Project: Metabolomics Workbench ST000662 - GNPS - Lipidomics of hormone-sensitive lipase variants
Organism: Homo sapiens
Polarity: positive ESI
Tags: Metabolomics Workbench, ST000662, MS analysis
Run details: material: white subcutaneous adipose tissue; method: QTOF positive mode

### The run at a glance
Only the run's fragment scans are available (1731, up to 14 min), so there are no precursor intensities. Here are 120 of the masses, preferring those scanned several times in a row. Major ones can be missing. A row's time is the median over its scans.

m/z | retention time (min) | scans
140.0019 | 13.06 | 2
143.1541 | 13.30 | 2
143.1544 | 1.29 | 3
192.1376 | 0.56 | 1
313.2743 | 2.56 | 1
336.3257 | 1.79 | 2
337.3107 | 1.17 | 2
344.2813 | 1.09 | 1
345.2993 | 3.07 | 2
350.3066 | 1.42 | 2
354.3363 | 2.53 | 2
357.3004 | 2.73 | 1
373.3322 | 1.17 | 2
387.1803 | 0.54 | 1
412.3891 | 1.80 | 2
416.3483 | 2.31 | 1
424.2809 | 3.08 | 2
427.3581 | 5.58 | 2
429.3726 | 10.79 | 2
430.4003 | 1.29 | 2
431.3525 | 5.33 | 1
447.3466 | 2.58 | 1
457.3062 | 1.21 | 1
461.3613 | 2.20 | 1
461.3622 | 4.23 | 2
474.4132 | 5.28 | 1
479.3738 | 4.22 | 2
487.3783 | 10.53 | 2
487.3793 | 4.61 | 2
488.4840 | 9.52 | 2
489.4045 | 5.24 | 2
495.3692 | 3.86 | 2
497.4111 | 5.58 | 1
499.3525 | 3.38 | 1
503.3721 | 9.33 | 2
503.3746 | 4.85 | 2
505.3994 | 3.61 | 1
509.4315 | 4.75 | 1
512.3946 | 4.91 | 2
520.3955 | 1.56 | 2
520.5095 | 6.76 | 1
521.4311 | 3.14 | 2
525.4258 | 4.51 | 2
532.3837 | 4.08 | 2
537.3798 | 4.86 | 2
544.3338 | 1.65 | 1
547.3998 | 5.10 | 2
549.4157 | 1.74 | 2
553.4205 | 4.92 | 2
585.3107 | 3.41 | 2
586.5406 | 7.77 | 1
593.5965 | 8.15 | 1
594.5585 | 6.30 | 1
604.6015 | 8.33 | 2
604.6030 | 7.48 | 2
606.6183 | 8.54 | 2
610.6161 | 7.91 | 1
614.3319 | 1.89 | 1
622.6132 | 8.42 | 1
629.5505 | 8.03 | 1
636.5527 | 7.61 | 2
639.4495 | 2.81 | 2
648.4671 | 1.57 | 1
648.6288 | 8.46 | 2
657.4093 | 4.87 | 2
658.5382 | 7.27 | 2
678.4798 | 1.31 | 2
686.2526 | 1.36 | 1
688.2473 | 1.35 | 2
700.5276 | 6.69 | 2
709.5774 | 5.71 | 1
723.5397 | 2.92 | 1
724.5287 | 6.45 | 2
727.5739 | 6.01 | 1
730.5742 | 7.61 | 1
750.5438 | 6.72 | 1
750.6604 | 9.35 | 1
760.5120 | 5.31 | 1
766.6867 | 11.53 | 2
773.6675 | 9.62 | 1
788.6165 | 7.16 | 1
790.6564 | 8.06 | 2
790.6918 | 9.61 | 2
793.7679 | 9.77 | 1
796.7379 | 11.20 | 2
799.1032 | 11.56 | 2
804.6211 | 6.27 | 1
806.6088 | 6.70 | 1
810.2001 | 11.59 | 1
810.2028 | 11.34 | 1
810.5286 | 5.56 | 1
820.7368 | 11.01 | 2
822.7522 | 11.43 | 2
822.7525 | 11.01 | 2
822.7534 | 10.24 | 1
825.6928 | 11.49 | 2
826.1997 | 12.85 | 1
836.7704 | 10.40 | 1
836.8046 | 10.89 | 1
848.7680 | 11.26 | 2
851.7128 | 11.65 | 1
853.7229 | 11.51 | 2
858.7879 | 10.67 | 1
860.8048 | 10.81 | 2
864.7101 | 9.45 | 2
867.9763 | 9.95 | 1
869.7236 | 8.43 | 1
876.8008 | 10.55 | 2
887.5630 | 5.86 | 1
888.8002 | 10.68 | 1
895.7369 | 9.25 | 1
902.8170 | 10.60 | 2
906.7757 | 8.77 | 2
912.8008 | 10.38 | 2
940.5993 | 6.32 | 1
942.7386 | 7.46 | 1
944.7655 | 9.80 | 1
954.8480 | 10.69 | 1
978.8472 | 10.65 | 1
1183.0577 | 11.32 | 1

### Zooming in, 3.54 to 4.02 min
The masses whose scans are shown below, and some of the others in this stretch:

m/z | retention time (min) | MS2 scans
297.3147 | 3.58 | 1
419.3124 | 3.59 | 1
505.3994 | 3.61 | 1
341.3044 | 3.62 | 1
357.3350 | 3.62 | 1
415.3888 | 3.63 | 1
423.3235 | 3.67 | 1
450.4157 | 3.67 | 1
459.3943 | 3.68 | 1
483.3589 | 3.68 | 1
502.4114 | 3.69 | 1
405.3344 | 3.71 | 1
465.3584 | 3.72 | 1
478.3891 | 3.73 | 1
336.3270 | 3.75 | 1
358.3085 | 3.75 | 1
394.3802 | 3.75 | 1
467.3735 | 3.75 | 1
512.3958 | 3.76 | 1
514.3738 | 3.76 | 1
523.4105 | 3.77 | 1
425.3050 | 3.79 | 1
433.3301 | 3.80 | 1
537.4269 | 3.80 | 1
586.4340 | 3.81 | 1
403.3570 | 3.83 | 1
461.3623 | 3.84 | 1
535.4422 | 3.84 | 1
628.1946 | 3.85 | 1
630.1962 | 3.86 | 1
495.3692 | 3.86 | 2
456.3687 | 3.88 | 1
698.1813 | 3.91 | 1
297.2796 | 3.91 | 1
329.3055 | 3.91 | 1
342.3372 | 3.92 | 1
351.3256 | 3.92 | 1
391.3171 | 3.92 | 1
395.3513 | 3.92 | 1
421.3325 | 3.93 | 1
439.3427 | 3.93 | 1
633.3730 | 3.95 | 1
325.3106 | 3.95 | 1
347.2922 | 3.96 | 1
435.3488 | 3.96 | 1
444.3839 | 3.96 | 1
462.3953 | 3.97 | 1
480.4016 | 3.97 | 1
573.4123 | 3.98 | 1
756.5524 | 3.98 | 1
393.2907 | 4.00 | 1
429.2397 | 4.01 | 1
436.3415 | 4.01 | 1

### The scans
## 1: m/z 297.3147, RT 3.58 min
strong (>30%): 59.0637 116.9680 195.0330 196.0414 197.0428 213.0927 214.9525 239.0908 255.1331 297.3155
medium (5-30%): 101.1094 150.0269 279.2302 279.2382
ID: No annotation.

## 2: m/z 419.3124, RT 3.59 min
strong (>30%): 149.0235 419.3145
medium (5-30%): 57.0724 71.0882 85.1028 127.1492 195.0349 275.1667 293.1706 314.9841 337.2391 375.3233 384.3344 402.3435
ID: Ion formula probably C24H44NaO4+.

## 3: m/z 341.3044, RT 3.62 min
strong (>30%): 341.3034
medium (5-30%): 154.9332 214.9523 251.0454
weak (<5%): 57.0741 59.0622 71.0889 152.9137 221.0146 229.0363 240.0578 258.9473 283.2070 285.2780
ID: Ion formula probably C21H41O3+.

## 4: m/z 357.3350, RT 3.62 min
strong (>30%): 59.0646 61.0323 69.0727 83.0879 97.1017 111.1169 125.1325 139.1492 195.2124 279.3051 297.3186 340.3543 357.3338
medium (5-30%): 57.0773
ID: By mass alone: 139.1492 C10H19+, 125.1325 C9H17+, 111.1169 C8H15+, 97.1017 C7H13+.

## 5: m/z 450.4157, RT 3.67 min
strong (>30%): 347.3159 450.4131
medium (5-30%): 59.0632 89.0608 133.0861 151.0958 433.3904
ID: Ion formula probably C25H56NO5+. Estimated probability 0.61.
Annotated peaks: 151.0958 = C6H15O4+; 347.3159 = C20H43O4+; 433.3904 = C25H53O5+; 450.4131 = precursor

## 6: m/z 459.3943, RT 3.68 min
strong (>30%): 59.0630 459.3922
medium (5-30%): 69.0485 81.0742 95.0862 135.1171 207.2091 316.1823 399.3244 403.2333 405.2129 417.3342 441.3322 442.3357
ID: By mass alone: 135.1171 C10H15+, 95.0862 C7H11+.

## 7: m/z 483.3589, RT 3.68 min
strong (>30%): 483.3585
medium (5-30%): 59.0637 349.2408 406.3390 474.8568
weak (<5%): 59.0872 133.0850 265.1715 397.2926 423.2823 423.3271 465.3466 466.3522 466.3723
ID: Unassigned.

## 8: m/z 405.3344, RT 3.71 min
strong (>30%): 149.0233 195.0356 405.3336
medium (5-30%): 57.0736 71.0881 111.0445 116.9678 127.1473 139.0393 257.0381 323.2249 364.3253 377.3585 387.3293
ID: By mass alone: 139.0393 C7H7O3+, 111.0445 C6H7O2+.

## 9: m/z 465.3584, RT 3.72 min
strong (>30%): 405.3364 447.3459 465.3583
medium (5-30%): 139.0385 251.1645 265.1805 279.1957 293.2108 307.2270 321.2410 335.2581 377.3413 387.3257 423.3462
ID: Precursor ion composition C28H49O5+; no structure assigned.
Annotated peaks: 139.0385 = C7H7O3+; 251.1645 = C15H23O3+; 265.1805 = C16H25O3+; 279.1957 = C17H27O3+; 293.2108 = C18H29O3+; 307.2270 = C19H31O3+; 321.2410 = C20H33O3+; 335.2581 = C21H35O3+; 377.3413 = C25H45O2+; 387.3257 = C26H43O2+; 405.3364 = C26H45O3+; 423.3462 = C26H47O4+; 447.3459 = C28H47O4+; 465.3583 = precursor

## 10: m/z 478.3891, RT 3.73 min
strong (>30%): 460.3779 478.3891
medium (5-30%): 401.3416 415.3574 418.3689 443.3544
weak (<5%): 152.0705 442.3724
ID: Ion formula probably C29H52NO4+. Estimated probability 0.74.
Annotated peaks: 152.0705 = C8H10NO2+; 401.3416 = C27H45O2+; 415.3574 = C28H47O2+; 418.3689 = C27H48NO2+; 443.3544 = C29H47O3+; 460.3779 = C29H50NO3+; 478.3891 = precursor

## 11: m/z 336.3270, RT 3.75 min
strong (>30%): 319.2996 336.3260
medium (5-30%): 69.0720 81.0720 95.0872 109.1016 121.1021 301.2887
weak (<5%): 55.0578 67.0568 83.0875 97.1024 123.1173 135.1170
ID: Composition C22H42NO+; not identified further. Estimated probability 0.99.
Annotated peaks: 109.1016 = C8H13+; 121.1021 = C9H13+; 123.1173 = C9H15+; 135.1170 = C10H15+; 301.2887 = C22H37+; 319.2996 = C22H39O+; 336.3260 = precursor

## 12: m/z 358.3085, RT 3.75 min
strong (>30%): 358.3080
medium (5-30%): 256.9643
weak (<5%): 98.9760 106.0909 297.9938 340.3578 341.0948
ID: Composition C22H41NNaO+; not identified further. This ion alone may not settle the call.

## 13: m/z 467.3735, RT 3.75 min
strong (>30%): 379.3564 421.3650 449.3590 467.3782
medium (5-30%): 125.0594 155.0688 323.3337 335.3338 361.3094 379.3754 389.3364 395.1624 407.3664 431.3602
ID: Precursor loses C5H8O4 to 335.3338.

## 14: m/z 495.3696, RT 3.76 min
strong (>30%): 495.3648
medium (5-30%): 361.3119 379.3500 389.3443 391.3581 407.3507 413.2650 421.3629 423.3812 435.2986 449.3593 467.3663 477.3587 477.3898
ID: Precursor loses H2O to 477.3587.

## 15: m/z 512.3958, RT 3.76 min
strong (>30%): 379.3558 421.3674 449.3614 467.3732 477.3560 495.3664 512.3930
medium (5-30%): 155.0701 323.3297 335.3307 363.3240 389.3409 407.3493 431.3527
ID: Likely formula C29H50O6 ([M+NH4]+, ion C29H54NO6+). Estimated probability 0.88.
Annotated peaks: 155.0701 = C8H11O3+; 323.3297 = C22H43O+; 335.3307 = C23H43O+; 363.3240 = C24H43O2+; 379.3558 = C25H47O2+; 389.3409 = C26H45O2+; 421.3674 = C27H49O3+; 431.3527 = C28H47O3+; 449.3614 = C28H49O4+; 467.3732 = C28H51O5+; 477.3560 = C29H49O5+; 495.3664 = C29H51O6+; 512.3930 = precursor

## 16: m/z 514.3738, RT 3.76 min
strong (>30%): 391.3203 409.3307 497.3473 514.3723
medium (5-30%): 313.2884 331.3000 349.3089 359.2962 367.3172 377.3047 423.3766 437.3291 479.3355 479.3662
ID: Precursor loses NH3 to 497.3473, H2O + NH3 to 479.3355.

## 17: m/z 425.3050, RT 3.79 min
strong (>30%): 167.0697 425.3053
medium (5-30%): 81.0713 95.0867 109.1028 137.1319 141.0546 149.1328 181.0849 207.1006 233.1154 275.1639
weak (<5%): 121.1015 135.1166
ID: Composition C28H41O3+; not identified further. Estimated probability 1.00.
Annotated peaks: 121.1015 = C9H13+; 135.1166 = C10H15+; 137.1319 = C10H17+; 141.0546 = C7H9O3+; 149.1328 = C11H17+; 167.0697 = C9H11O3+; 207.1006 = C12H15O3+; 275.1639 = C17H23O3+; 425.3053 = precursor
Possible structures for C28H40O3 [M+H]+ (probability): COC1=CC(=O)C(C)=C(CC=C(C)CCC=C(C)CCC=C(C)CCC=C(C)C)C1=O: 0.26; not listed: 0.74

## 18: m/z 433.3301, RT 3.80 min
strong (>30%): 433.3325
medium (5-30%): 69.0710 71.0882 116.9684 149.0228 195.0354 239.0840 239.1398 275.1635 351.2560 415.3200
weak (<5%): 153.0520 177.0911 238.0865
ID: Ion formula probably C27H45O4+.

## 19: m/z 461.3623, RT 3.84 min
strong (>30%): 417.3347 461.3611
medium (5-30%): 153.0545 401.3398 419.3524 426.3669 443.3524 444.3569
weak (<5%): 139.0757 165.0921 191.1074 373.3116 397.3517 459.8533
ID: Ion formula probably C29H49O4+. Estimated probability 0.89.
Annotated peaks: 139.0757 = C8H11O2+; 153.0545 = C8H9O3+; 165.0921 = C10H13O2+; 191.1074 = C12H15O2+; 373.3116 = C25H41O2+; 401.3398 = C27H45O2+; 417.3347 = C27H45O3+; 419.3524 = C27H47O3+; 443.3524 = C29H47O3+; 461.3611 = precursor

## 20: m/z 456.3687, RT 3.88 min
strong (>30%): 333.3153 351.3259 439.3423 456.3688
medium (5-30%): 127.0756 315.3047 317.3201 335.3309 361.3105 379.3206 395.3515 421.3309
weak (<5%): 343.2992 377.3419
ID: Likely formula C26H46O5 ([M+NH4]+, ion C26H50NO5+). Estimated probability 0.99. Likely class: Fatty Acyls.
Annotated peaks: 127.0756 = C7H11O2+; 315.3047 = C23H39+; 317.3201 = C23H41+; 333.3153 = C23H41O+; 335.3309 = C23H43O+; 351.3259 = C23H43O2+; 361.3105 = C24H41O2+; 379.3206 = C24H43O3+; 395.3515 = C25H47O3+; 421.3309 = C26H45O4+; 439.3423 = C26H47O5+; 456.3688 = precursor
Possible structures for C26H46O5 [M+NH4]+ (probability): CCCCCCCCCCCCCCCCCC=C1CC(CO)(COC(C)=O)OC1=O: 0.46; not listed: 0.54

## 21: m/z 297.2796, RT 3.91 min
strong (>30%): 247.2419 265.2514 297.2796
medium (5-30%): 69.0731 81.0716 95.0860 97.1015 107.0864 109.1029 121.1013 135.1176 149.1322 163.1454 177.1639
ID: Likely formula C19H36O2 ([M+H]+, ion C19H37O2+). Estimated probability 0.81.
Annotated peaks: 95.0860 = C7H11+; 97.1015 = C7H13+; 107.0864 = C8H11+; 121.1013 = C9H13+; 135.1176 = C10H15+; 149.1322 = C11H17+; 247.2419 = C18H31+; 265.2514 = C18H33O+; 297.2796 = precursor

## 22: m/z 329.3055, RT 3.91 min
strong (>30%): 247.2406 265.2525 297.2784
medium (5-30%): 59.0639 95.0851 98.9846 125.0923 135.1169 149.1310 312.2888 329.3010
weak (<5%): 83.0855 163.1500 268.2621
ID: Precursor loses CH4O to 297.2784. By mass alone: 95.0851 C7H11+.

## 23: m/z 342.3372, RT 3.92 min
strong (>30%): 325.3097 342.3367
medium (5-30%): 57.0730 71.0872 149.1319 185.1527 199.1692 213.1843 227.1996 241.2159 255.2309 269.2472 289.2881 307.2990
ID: Composition C21H44NO2+; not identified further. Estimated probability 0.99.
Annotated peaks: 149.1319 = C11H17+; 185.1527 = C11H21O2+; 199.1692 = C12H23O2+; 213.1843 = C13H25O2+; 227.1996 = C14H27O2+; 241.2159 = C15H29O2+; 255.2309 = C16H31O2+; 269.2472 = C17H33O2+; 289.2881 = C21H37+; 307.2990 = C21H39O+; 325.3097 = C21H41O2+; 342.3367 = precursor
Possible structures for C21H40O2 [M+NH4]+ (probability): 10-[(1R,2S)-2-octylcyclopropyl]decanoic acid, CCCCCCCCC1CC1CCCCCCCCCC(=O)O: 0.10; not listed: 0.90

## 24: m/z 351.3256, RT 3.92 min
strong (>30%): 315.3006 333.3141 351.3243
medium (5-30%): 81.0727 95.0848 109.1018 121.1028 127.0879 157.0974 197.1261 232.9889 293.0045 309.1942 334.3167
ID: A weak lead: FA 23:2, C23H42O2, [M+H]+.

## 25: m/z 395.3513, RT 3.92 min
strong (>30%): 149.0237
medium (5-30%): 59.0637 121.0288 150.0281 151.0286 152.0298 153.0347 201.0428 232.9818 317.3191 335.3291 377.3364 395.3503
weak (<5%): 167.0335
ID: Ion formula probably C25H47O3+.

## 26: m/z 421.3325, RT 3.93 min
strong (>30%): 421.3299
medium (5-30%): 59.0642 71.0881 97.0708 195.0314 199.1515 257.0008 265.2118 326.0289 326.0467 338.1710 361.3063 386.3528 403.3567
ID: Ion formula probably C26H45O4+. This ion alone may not settle the call.

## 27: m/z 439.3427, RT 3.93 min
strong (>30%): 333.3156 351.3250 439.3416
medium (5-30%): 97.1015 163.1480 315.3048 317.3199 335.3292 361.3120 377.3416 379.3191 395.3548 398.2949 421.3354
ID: Elutes with scan 20, and together they fit one molecule, C26H46O5, as [M+NH4]+ there and [M+H]+ here. So this ion is probably C26H47O5+.
Annotated peaks: 97.1015 = C7H13+; 163.1480 = C12H19+; 315.3048 = C23H39+; 317.3199 = C23H41+; 333.3156 = C23H41O+; 351.3250 = C23H43O2+; 361.3120 = C24H41O2+; 377.3416 = C25H45O2+; 379.3191 = C24H43O3+; 395.3548 = C25H47O3+; 439.3416 = precursor
Possible structures for C26H46O5 [M+H]+ (probability): CCCCCCCCCCCCCCCCCC=C1CC(CO)(COC(C)=O)OC1=O: 0.46; not listed: 0.54

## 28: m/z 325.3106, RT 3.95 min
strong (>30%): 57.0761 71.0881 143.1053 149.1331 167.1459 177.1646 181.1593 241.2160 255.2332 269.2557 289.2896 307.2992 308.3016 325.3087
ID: Composition C21H41O2+; not identified further.

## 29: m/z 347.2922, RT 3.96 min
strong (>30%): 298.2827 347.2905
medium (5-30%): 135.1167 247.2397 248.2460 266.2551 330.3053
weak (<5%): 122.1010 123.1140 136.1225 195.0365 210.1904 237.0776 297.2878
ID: Composition C21H40NaO2+; not identified further. This ion alone may not settle the call.

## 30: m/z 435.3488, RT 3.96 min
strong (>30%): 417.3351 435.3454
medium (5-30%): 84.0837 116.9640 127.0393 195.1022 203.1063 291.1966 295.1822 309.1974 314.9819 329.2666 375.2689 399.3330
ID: By mass alone: 127.0393 C6H7O3+.

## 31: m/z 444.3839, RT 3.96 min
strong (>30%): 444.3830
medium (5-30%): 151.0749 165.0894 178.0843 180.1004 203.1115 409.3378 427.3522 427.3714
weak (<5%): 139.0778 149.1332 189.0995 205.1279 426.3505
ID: Ion formula probably C29H50NO2+.

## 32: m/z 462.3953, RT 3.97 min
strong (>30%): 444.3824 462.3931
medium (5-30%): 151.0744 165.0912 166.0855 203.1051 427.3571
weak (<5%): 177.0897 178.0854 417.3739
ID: Ion formula probably C29H52NO3+. Estimated probability 0.67.
Annotated peaks: 165.0912 = C10H13O2+; 166.0855 = C9H12NO2+; 427.3571 = C29H47O2+; 444.3824 = C29H50NO2+; 462.3931 = precursor

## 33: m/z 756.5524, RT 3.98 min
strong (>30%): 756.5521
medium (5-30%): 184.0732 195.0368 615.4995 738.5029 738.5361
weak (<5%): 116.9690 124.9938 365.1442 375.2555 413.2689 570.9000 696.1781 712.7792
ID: Level 3: PC 34:3 | C42H78NO8P | [M+H]+. Sum composition; the individual chains are not resolved.
Annotated peaks: 184.0732 = C5H15NO4P+; 615.4995 = C39H67O5+; 756.5521 = precursor

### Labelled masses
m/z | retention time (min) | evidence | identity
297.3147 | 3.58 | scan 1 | unassigned
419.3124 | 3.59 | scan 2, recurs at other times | tentatively C24H44NaO4+ (perhaps background, or a peak's tail)
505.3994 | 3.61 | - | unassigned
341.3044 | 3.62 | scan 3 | tentatively C21H41O3+
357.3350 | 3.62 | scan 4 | unassigned
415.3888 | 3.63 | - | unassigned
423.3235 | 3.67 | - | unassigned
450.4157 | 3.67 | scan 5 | tentatively C25H56NO5+
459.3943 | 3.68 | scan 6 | unassigned
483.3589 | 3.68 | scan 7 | unassigned
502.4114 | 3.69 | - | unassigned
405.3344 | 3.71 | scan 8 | unassigned
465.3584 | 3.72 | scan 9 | C28H49O5+
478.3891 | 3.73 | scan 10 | tentatively C29H52NO4+
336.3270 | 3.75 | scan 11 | C22H42NO+
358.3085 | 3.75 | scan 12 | probably C22H41NNaO+
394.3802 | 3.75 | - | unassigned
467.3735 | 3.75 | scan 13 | unassigned
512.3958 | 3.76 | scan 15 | probably C29H50O6 [M+NH4]+
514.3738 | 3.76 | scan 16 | unassigned
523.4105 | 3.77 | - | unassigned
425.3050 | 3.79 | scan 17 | C28H41O3+
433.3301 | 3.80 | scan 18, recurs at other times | tentatively C27H45O4+ (perhaps background, or a peak's tail)
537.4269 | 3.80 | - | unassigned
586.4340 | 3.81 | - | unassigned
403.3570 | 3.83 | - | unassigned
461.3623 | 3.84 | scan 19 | tentatively C29H49O4+
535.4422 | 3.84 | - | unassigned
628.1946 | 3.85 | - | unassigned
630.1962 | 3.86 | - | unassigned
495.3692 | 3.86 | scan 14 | unassigned
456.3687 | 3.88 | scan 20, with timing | probably [M+NH4]+ of the molecule that gives 439.3427 (C26H46O5)
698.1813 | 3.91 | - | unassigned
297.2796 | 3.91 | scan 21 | probably C19H36O2 [M+H]+
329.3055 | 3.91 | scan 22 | unassigned
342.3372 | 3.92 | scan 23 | C21H44NO2+
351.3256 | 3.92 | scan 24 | tentatively FA 23:2, C23H42O2 [M+H]+
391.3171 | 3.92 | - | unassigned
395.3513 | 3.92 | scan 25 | tentatively C25H47O3+
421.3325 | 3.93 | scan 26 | tentatively C26H45O4+
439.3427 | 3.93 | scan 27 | probably C26H46O5 [M+H]+
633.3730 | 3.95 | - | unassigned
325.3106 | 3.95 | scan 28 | probably C21H41O2+
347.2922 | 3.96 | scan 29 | probably C21H40NaO2+
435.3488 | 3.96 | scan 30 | unassigned
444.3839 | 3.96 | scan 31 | tentatively C29H50NO2+
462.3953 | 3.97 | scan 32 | tentatively C29H52NO3+
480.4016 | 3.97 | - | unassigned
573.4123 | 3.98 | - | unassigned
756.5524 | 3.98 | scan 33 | PC 34:3, C42H78NO8P [M+H]+
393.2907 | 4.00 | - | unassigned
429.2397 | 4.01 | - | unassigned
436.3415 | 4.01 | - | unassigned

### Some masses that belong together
- At 3.93 min, 2 masses probably come from one molecule, C26H46O5: 439.3427 [M+H]+ and 456.3687 [M+NH4]+.